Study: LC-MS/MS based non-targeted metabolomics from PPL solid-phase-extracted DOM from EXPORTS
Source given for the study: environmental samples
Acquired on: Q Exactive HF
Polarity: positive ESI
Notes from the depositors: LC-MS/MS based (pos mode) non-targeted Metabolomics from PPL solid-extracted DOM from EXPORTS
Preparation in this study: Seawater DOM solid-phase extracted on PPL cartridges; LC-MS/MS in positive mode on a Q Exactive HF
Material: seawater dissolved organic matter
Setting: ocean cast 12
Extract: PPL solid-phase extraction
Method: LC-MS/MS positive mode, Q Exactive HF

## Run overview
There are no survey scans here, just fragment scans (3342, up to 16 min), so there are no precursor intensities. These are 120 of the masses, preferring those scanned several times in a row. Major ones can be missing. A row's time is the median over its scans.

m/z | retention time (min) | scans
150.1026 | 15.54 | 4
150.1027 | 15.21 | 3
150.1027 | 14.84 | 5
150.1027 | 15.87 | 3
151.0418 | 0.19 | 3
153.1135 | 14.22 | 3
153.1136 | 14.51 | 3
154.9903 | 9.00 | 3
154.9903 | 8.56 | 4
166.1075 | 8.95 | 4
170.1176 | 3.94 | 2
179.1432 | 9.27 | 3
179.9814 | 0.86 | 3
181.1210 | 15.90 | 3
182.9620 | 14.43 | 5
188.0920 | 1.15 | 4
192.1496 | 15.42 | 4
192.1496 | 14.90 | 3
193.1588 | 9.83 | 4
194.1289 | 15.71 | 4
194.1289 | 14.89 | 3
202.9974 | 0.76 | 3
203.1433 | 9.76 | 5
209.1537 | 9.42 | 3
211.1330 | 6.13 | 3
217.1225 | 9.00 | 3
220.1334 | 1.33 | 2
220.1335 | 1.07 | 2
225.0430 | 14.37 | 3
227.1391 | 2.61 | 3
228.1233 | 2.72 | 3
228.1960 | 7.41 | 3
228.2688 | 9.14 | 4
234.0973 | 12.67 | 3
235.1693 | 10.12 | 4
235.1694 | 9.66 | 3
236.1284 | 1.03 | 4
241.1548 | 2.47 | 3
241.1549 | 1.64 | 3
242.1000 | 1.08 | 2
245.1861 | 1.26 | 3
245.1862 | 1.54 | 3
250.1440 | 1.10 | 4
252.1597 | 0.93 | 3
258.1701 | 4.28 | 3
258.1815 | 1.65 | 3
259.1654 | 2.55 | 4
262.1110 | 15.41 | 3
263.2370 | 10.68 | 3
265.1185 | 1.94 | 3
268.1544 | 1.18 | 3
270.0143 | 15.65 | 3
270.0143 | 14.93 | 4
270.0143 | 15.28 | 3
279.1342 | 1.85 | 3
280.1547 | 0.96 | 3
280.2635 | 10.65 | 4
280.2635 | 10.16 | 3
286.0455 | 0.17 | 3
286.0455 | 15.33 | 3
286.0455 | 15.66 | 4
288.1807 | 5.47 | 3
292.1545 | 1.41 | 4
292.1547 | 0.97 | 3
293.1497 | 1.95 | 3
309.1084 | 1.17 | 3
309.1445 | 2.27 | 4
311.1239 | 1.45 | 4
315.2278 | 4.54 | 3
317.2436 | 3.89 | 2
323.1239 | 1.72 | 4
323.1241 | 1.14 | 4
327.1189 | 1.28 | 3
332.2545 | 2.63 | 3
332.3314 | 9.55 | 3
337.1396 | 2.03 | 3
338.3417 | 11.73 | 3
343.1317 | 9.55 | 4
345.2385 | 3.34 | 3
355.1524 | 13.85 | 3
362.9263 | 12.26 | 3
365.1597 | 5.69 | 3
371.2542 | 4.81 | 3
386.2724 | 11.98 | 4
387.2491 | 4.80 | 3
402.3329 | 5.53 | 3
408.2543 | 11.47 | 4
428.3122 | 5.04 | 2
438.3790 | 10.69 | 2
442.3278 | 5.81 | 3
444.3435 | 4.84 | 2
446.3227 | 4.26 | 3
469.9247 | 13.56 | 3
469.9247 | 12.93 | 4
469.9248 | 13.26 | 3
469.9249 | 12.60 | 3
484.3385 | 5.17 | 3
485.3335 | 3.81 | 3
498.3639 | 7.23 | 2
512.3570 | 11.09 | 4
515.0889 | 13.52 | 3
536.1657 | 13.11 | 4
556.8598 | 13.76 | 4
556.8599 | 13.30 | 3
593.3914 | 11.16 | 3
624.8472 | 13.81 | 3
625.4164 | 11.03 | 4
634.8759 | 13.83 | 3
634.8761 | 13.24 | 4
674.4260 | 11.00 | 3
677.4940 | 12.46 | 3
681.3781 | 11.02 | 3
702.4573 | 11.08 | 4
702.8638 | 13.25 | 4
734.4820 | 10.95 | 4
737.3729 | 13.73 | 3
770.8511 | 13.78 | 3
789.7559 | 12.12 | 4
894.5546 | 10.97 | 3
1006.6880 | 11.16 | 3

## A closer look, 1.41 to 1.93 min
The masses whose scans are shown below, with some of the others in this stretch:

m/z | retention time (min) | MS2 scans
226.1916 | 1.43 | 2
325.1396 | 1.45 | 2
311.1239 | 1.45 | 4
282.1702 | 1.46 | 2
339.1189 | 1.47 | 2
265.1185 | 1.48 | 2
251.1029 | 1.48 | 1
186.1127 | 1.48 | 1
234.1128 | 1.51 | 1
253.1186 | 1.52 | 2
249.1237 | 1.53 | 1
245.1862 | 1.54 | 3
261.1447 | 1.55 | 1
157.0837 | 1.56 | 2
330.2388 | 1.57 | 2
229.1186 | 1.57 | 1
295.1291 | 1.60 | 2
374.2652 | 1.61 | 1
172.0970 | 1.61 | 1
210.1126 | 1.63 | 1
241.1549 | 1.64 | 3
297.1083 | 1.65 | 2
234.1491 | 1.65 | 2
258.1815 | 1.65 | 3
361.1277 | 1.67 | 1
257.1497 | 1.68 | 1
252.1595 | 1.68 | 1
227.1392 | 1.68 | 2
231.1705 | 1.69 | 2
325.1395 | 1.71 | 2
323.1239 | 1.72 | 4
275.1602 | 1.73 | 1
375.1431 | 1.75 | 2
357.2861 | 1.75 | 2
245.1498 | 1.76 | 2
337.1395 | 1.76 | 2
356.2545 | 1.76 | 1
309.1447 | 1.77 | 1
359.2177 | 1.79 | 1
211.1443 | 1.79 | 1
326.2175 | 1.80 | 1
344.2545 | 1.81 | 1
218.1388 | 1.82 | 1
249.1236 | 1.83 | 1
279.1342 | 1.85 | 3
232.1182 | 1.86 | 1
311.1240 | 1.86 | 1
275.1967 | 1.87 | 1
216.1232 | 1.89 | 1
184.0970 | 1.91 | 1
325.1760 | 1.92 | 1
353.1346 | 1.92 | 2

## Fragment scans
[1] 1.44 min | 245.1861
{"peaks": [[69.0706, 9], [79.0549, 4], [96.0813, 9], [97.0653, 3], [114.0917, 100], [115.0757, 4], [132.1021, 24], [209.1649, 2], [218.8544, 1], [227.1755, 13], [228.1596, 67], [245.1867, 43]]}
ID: [M+H]+ of C12H24N2O3, probably N-(6-aminohexanoyl)-6-aminohexanoic acid, NCCCCCC(=O)NCCCCCC(=O)O.
Fragment ions: 69.0706 C5H9+; 79.0549 C6H7+; 96.0813 C6H10N+; 114.0917 C6H12NO+; 115.0757 C6H11O2+; 132.1021 C6H14NO2+; 227.1755 C12H23N2O2+; 228.1596 C12H22NO3+; 245.1867 C12H25N2O3+ precursor
Possible structures for C12H24N2O3 [M+H]+ (probability): N-(6-aminohexanoyl)-6-aminohexanoic acid, NCCCCCC(=O)NCCCCCC(=O)O (74%); other (26%)

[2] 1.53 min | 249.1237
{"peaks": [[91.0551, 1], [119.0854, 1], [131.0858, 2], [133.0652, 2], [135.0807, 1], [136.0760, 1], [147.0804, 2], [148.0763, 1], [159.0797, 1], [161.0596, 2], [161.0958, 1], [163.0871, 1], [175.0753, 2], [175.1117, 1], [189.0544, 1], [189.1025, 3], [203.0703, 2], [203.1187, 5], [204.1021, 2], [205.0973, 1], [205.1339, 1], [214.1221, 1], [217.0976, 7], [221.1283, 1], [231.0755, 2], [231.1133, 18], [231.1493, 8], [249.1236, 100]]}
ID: The ion is C13H17N2O3+. This scan alone may not settle the call.
Fragment ions: 91.0551 C7H7+; 119.0854 C9H11+; 131.0858 C10H11+; 133.0652 C9H9O+; 135.0807 C9H11O+; 136.0760 C8H10NO+; 147.0804 C10H11O+; 148.0763 C9H10NO+; 161.0596 C10H9O2+; 161.0958 C11H13O+; 163.0871 C9H11N2O+; 175.0753 C11H11O2+; 175.1117 C12H15O+; 189.0544 C11H9O3+; 189.1025 C11H13N2O+; 203.0703 C12H11O3+; 203.1187 C12H15N2O+; 204.1021 C12H14NO2+; 205.0973 C11H13N2O2+; 205.1339 C12H17N2O+; 217.0976 C12H13N2O2+; 221.1283 C12H17N2O2+; 231.1133 C13H15N2O2+; 249.1236 C13H17N2O3+ precursor

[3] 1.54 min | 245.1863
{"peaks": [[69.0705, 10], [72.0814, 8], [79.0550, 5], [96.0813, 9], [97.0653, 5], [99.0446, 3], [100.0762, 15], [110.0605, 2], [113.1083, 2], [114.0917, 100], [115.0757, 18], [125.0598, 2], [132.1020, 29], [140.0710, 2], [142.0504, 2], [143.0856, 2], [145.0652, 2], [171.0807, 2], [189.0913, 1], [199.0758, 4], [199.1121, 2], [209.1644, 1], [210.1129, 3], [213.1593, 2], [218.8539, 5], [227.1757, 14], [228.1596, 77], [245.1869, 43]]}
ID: [M+H]+ of C12H24N2O3, probably N-(6-aminohexanoyl)-6-aminohexanoic acid, NCCCCCC(=O)NCCCCCC(=O)O.
Fragment ions: 69.0705 C5H9+; 72.0814 C4H10N+; 79.0550 C6H7+; 96.0813 C6H10N+; 97.0653 C6H9O+; 100.0762 C5H10NO+; 114.0917 C6H12NO+; 115.0757 C6H11O2+; 132.1020 C6H14NO2+; 227.1757 C12H23N2O2+; 228.1596 C12H22NO3+; 245.1869 C12H25N2O3+ precursor
Possible structures for C12H24N2O3 [M+H]+ (probability): N-(6-aminohexanoyl)-6-aminohexanoic acid, NCCCCCC(=O)NCCCCCC(=O)O (72%); other (28%)

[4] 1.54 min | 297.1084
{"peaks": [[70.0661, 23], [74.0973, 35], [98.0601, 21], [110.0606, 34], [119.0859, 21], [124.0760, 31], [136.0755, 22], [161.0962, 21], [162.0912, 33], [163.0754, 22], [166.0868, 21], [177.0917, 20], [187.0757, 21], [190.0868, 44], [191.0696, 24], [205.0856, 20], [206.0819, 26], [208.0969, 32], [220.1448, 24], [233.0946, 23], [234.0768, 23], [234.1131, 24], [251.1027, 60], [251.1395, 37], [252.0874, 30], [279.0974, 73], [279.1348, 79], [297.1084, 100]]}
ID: Likely formula C13H16N2O6 ([M+H]+, ion C13H17N2O6+).
Fragment ions: 70.0661 C4H8N+; 74.0973 C4H12N+; 98.0601 C5H8NO+; 110.0606 C6H8NO+; 119.0859 C9H11+; 124.0760 C7H10NO+; 136.0755 C8H10NO+; 161.0962 C11H13O+; 162.0912 C10H12NO+; 163.0754 C10H11O2+; 166.0868 C9H12NO2+; 177.0917 C11H13O2+; 187.0757 C12H11O2+; 190.0868 C11H12NO2+; 205.0856 C12H13O3+; 206.0819 C11H12NO3+; 208.0969 C11H14NO3+; 234.0768 C12H12NO4+; 251.1027 C12H15N2O4+; 252.0874 C12H14NO5+; 297.1084 C13H17N2O6+ precursor

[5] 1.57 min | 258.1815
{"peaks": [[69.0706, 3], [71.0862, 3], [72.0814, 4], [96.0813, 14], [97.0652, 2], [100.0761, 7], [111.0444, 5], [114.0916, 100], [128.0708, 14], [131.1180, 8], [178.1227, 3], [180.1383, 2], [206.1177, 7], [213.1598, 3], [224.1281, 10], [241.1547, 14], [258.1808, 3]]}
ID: The ion is C12H24N3O3+. Class: Fatty Acyls.
Fragment ions: 96.0813 C6H10N+; 100.0761 C5H10NO+; 111.0444 C6H7O2+; 114.0916 C6H12NO+; 128.0708 C6H10NO2+; 131.1180 C6H15N2O+; 241.1547 C12H21N2O3+; 258.1808 C12H24N3O3+ precursor

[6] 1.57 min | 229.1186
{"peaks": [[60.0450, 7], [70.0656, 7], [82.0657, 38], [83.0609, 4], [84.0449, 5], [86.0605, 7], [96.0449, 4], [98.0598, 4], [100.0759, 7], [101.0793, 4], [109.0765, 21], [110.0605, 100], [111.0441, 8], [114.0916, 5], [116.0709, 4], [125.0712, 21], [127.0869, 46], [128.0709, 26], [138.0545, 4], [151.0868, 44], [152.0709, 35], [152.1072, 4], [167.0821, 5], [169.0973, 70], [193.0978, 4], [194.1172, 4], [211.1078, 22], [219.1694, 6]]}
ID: The ion is C10H17N2O4+.
Fragment ions: 60.0450 C2H6NO+; 70.0656 C4H8N+; 82.0657 C5H8N+; 83.0609 C4H7N2+; 84.0449 C4H6NO+; 86.0605 C4H8NO+; 98.0598 C5H8NO+; 100.0759 C5H10NO+; 109.0765 C6H9N2+; 110.0605 C6H8NO+; 111.0441 C6H7O2+; 114.0916 C6H12NO+; 116.0709 C5H10NO2+; 125.0712 C6H9N2O+; 127.0869 C6H11N2O+; 128.0709 C6H10NO2+; 138.0545 C7H8NO2+; 151.0868 C8H11N2O+; 152.0709 C8H10NO2+; 167.0821 C8H11N2O2+; 169.0973 C8H13N2O2+; 211.1078 C10H15N2O3+

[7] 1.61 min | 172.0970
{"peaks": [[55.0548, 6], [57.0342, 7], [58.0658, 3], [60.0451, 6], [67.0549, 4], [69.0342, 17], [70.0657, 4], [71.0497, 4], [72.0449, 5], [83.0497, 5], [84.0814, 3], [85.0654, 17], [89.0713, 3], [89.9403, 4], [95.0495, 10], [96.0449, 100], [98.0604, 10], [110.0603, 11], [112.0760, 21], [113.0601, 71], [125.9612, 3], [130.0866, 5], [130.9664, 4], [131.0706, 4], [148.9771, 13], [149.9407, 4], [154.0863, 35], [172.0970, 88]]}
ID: The ion is C8H14NO3+.
Fragment ions: 55.0548 C4H7+; 57.0342 C3H5O+; 60.0451 C2H6NO+; 67.0549 C5H7+; 69.0342 C4H5O+; 70.0657 C4H8N+; 71.0497 C4H7O+; 72.0449 C3H6NO+; 83.0497 C5H7O+; 85.0654 C5H9O+; 95.0495 C6H7O+; 96.0449 C5H6NO+; 98.0604 C5H8NO+; 110.0603 C6H8NO+; 112.0760 C6H10NO+; 113.0601 C6H9O2+; 130.0866 C6H12NO2+; 131.0706 C6H11O3+; 154.0863 C8H12NO2+; 172.0970 C8H14NO3+ precursor

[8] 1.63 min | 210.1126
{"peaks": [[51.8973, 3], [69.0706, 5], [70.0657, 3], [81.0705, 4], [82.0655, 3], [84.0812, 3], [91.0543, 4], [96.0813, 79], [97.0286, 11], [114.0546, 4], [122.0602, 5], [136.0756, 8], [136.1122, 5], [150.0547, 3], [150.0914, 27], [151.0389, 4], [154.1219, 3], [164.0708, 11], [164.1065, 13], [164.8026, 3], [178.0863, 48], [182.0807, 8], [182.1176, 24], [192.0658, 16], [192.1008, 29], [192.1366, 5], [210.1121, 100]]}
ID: The ion is C11H16NO3+.
Fragment ions: 69.0706 C5H9+; 70.0657 C4H8N+; 81.0705 C6H9+; 82.0655 C5H8N+; 84.0812 C5H10N+; 91.0543 C7H7+; 96.0813 C6H10N+; 97.0286 C5H5O2+; 114.0546 C5H8NO2+; 122.0602 C7H8NO+; 136.0756 C8H10NO+; 136.1122 C9H14N+; 150.0914 C9H12NO+; 151.0389 C8H7O3+; 164.0708 C9H10NO2+; 178.0863 C10H12NO2+; 182.1176 C10H16NO2+; 210.1121 C11H16NO3+ precursor

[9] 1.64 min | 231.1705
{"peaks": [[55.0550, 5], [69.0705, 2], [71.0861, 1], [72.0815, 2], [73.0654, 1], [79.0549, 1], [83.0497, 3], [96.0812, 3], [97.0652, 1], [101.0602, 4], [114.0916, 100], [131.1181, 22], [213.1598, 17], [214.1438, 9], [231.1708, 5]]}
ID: The ion is C11H23N2O3+.
Fragment ions: 55.0550 C4H7+; 114.0916 C6H12NO+; 131.1181 C6H15N2O+; 213.1598 C11H21N2O2+; 214.1438 C11H20NO3+; 231.1708 C11H23N2O3+ precursor
Possible structures for C11H22N2O3 [M+H]+ (probability): 6-(5-hydroxypentanoylamino)hexanamide, NC(=O)CCCCCNC(=O)CCCCO (25%); other (75%)

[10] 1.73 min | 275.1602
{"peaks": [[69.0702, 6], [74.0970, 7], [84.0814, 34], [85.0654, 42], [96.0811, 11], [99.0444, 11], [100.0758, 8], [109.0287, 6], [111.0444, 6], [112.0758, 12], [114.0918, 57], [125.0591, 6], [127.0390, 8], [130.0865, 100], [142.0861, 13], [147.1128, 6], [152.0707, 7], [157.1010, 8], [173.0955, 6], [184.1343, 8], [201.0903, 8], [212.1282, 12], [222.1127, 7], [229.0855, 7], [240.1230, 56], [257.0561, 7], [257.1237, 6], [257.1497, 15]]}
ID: The ion is C12H23N2O5+.
Fragment ions: 69.0702 C5H9+; 74.0970 C4H12N+; 84.0814 C5H10N+; 85.0654 C5H9O+; 96.0811 C6H10N+; 99.0444 C5H7O2+; 100.0758 C5H10NO+; 109.0287 C6H5O2+; 111.0444 C6H7O2+; 112.0758 C6H10NO+; 114.0918 C6H12NO+; 127.0390 C6H7O3+; 130.0865 C6H12NO2+; 142.0861 C7H12NO2+; 147.1128 C6H15N2O2+; 184.1343 C10H18NO2+; 212.1282 C11H18NO3+; 222.1127 C12H16NO3+; 240.1230 C12H18NO4+; 257.1497 C12H21N2O4+

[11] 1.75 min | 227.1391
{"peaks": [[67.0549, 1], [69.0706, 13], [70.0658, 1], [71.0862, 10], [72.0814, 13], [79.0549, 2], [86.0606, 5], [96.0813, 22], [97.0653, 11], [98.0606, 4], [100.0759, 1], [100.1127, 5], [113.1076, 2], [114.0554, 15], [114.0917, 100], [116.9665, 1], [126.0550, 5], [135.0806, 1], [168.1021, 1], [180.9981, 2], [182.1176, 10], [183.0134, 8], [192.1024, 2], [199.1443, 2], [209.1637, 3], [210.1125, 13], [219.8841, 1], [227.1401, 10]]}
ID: The ion is C11H19N2O3+.
Fragment ions: 69.0706 C5H9+; 71.0862 C5H11+; 72.0814 C4H10N+; 86.0606 C4H8NO+; 96.0813 C6H10N+; 97.0653 C6H9O+; 98.0606 C5H8NO+; 100.1127 C6H14N+; 114.0554 C5H8NO2+; 114.0917 C6H12NO+; 126.0550 C6H8NO2+; 182.1176 C10H16NO2+; 210.1125 C11H16NO3+; 227.1401 C11H19N2O3+ precursor

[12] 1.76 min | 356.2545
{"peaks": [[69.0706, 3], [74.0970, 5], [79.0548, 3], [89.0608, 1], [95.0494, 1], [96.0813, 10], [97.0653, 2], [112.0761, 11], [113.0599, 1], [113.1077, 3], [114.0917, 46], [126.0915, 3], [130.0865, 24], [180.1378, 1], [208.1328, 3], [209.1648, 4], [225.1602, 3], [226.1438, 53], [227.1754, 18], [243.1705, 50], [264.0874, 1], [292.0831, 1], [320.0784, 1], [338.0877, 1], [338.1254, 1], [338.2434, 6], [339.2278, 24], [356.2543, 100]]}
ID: The ion is C18H34N3O4+.
Fragment ions: 69.0706 C5H9+; 74.0970 C4H12N+; 79.0548 C6H7+; 96.0813 C6H10N+; 112.0761 C6H10NO+; 113.1077 C6H13N2+; 114.0917 C6H12NO+; 126.0915 C7H12NO+; 130.0865 C6H12NO2+; 209.1648 C12H21N2O+; 225.1602 C12H21N2O2+; 226.1438 C12H20NO3+; 227.1754 C12H23N2O2+; 243.1705 C12H23N2O3+; 356.2543 C18H34N3O4+ precursor

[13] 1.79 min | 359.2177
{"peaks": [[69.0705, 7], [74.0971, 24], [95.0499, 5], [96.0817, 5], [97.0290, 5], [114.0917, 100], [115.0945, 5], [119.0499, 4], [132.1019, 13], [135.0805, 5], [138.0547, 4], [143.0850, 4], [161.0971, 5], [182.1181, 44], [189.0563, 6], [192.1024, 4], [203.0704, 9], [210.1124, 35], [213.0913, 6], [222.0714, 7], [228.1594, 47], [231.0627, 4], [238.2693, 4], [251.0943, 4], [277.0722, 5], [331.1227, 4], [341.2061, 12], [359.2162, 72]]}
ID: Low-mass fragments fit 132.1019 C6H14NO2+, 114.0917 C6H12NO+, 97.0290 C5H5O2+, 74.0971 C4H12N+, 69.0705 C5H9+.

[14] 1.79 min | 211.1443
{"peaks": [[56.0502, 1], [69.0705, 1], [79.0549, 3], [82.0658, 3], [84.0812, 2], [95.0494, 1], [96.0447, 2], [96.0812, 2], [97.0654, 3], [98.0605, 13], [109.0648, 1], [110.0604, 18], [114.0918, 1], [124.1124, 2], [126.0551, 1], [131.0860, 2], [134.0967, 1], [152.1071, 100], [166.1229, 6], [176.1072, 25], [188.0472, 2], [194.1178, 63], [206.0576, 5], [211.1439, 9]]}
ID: The ion is C11H19N2O2+.
Fragment ions: 98.0605 C5H8NO+; 110.0604 C6H8NO+; 152.1071 C9H14NO+; 166.1229 C10H16NO+; 176.1072 C11H14NO+; 194.1178 C11H16NO2+; 211.1439 C11H19N2O2+ precursor

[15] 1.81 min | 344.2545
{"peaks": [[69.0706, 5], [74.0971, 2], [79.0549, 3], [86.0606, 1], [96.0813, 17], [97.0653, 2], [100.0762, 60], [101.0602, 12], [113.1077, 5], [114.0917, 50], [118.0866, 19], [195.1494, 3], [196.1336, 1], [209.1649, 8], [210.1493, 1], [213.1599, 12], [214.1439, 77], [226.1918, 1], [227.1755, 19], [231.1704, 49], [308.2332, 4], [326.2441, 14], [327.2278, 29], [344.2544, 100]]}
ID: Likely formula C17H33N3O4 ([M+H]+, ion C17H34N3O4+).
Fragment ions: 69.0706 C5H9+; 79.0549 C6H7+; 96.0813 C6H10N+; 100.0762 C5H10NO+; 101.0602 C5H9O2+; 113.1077 C6H13N2+; 114.0917 C6H12NO+; 118.0866 C5H12NO2+; 195.1494 C11H19N2O+; 209.1649 C12H21N2O+; 213.1599 C11H21N2O2+; 214.1439 C11H20NO3+; 227.1755 C12H23N2O2+; 231.1704 C11H23N2O3+; 326.2441 C17H32N3O3+; 344.2544 C17H34N3O4+ precursor
Possible structures for C17H33N3O4 [M+H]+ (probability): NCCCCCC(=O)NCCCCCC(=O)NCCCCC(=O)O (in silico) (15%); other (85%)

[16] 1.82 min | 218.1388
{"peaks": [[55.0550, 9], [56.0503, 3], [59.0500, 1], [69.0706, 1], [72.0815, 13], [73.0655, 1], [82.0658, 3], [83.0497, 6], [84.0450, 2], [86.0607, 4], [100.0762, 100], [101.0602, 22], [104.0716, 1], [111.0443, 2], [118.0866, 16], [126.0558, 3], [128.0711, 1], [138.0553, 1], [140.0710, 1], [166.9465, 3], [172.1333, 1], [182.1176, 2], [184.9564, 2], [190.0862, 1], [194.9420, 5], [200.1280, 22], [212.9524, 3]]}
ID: The ion is C10H20NO4+.
Fragment ions: 55.0550 C4H7+; 72.0815 C4H10N+; 83.0497 C5H7O+; 100.0762 C5H10NO+; 101.0602 C5H9O2+; 118.0866 C5H12NO2+; 200.1280 C10H18NO3+

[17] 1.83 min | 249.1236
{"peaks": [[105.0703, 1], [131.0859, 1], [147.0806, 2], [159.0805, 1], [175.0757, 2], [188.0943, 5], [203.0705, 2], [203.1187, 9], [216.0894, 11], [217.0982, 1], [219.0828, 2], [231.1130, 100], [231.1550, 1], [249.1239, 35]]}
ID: The ion is C13H17N2O3+.
Fragment ions: 203.1187 C12H15N2O+; 216.0894 C12H12N2O2+•; 231.1130 C13H15N2O2+; 249.1239 C13H17N2O3+ precursor

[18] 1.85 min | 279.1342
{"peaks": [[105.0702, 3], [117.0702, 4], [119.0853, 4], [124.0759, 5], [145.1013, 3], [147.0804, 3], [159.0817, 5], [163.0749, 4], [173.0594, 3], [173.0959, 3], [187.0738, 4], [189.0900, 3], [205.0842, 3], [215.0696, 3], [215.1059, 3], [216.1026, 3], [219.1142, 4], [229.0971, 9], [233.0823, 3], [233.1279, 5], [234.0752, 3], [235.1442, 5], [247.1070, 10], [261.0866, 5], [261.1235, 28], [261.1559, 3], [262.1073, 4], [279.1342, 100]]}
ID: The ion is C14H19N2O4+.
Fragment ions: 105.0702 C8H9+; 117.0702 C9H9+; 119.0853 C9H11+; 124.0759 C7H10NO+; 145.1013 C11H13+; 147.0804 C10H11O+; 159.0817 C11H11O+; 163.0749 C10H11O2+; 173.0594 C11H9O2+; 173.0959 C12H13O+; 216.1026 C13H14NO2+; 219.1142 C12H15N2O2+; 229.0971 C13H13N2O2+; 233.0823 C13H13O4+; 235.1442 C13H19N2O2+; 261.1235 C14H17N2O3+; 262.1073 C14H16NO4+; 279.1342 C14H19N2O4+ precursor

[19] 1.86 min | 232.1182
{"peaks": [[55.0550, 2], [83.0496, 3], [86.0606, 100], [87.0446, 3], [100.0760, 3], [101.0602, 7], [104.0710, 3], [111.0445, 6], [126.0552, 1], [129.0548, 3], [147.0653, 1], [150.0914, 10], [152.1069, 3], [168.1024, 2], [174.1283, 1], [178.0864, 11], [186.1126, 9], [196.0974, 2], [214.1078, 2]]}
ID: Likely formula C10H17NO5 ([M+H]+, ion C10H18NO5+). Class: Carboxylic acids and derivatives.
Fragment ions: 86.0606 C4H8NO+; 101.0602 C5H9O2+; 111.0445 C6H7O2+; 150.0914 C9H12NO+; 178.0864 C10H12NO2+; 186.1126 C9H16NO3+
Possible structures for C10H17NO5 [M+H]+ (probability): 6-(3-carboxypropylamino)-6-oxohexanoic acid, O=C(O)CCCCC(=O)NCCCC(=O)O (in silico) (15%); other (85%)

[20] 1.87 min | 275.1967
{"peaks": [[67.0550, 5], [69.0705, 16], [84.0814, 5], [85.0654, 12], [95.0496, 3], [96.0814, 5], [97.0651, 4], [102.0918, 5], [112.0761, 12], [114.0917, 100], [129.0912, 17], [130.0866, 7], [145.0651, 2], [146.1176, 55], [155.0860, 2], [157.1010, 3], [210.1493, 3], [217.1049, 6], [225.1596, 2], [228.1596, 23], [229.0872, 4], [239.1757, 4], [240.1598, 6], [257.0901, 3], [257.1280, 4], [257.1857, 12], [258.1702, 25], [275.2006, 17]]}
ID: Likely formula C13H26N2O4 ([M+H]+, ion C13H27N2O4+).
Fragment ions: 67.0550 C5H7+; 69.0705 C5H9+; 84.0814 C5H10N+; 85.0654 C5H9O+; 96.0814 C6H10N+; 102.0918 C5H12NO+; 112.0761 C6H10NO+; 114.0917 C6H12NO+; 129.0912 C7H13O2+; 130.0866 C6H12NO2+; 146.1176 C7H16NO2+; 228.1596 C12H22NO3+; 239.1757 C13H23N2O2+; 240.1598 C13H22NO3+; 258.1702 C13H24NO4+; 275.2006 C13H27N2O4+ precursor

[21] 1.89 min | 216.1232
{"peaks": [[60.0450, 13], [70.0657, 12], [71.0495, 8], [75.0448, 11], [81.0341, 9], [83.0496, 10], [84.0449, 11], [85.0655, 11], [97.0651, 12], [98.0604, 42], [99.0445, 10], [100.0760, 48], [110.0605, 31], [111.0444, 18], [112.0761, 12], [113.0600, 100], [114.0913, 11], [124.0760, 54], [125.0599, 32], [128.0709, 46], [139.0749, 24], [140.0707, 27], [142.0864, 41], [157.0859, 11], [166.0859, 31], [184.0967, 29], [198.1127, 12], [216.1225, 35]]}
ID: The ion is C10H18NO4+.
Fragment ions: 60.0450 C2H6NO+; 70.0657 C4H8N+; 71.0495 C4H7O+; 75.0448 C3H7O2+; 81.0341 C5H5O+; 83.0496 C5H7O+; 84.0449 C4H6NO+; 85.0655 C5H9O+; 97.0651 C6H9O+; 98.0604 C5H8NO+; 99.0445 C5H7O2+; 100.0760 C5H10NO+; 110.0605 C6H8NO+; 111.0444 C6H7O2+; 112.0761 C6H10NO+; 113.0600 C6H9O2+; 114.0913 C6H12NO+; 124.0760 C7H10NO+; 125.0599 C7H9O2+; 128.0709 C6H10NO2+; 139.0749 C8H11O2+; 140.0707 C7H10NO2+; 142.0864 C7H12NO2+; 157.0859 C8H13O3+; 166.0859 C9H12NO2+; 184.0967 C9H14NO3+; 198.1127 C10H16NO3+; 216.1225 C10H18NO4+ precursor

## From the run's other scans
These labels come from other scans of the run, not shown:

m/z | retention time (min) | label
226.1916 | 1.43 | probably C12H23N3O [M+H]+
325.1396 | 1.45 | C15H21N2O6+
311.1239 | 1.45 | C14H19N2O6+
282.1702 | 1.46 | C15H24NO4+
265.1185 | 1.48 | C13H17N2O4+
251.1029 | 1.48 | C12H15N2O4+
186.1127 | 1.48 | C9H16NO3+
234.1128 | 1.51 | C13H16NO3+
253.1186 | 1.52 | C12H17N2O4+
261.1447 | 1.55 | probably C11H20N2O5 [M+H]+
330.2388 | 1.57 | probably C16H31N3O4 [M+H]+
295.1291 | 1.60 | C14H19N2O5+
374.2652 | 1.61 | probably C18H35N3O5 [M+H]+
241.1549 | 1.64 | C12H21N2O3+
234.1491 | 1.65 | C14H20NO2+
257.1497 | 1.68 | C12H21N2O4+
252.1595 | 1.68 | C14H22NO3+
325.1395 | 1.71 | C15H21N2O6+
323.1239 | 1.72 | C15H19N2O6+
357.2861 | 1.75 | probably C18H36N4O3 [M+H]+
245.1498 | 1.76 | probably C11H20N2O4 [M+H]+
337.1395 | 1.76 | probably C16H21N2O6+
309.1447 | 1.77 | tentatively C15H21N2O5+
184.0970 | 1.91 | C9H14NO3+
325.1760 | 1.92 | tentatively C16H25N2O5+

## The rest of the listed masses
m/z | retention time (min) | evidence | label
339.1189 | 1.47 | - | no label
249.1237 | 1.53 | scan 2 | probably C13H17N2O3+
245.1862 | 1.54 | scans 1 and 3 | likely N-(6-aminohexanoyl)-6-aminohexanoic acid, C12H24N2O3 [M+H]+, usually a lab contaminant
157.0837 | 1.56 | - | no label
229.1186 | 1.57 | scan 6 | C10H17N2O4+
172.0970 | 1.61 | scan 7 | C8H14NO3+
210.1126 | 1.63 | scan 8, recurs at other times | C11H16NO3+ (perhaps background, or a peak's tail)
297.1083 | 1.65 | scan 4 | probably C13H16N2O6 [M+H]+
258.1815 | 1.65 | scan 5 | C12H24N3O3+
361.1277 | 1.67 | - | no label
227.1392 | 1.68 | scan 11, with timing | probably [M+H-H2O]+ of the molecule that gives 245.1498 (C11H20N2O4)
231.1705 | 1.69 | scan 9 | C11H23N2O3+
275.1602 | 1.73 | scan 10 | C12H23N2O5+
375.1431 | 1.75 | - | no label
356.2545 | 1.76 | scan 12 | C18H34N3O4+
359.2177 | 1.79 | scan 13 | no label
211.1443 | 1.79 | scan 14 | C11H19N2O2+
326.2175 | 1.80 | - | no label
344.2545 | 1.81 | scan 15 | probably C17H33N3O4 [M+H]+
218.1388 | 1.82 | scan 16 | C10H20NO4+
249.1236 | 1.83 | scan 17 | C13H17N2O3+
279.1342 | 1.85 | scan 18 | C14H19N2O4+
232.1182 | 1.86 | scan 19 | probably C10H17NO5 [M+H]+
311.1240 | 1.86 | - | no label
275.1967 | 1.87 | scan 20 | probably C13H26N2O4 [M+H]+
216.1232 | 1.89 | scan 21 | C10H18NO4+
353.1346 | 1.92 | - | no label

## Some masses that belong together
- At 1.76 min, 2 masses probably come from one molecule, C11H20N2O4: 245.1498 [M+H]+ and 227.1392 [M+H-H2O]+.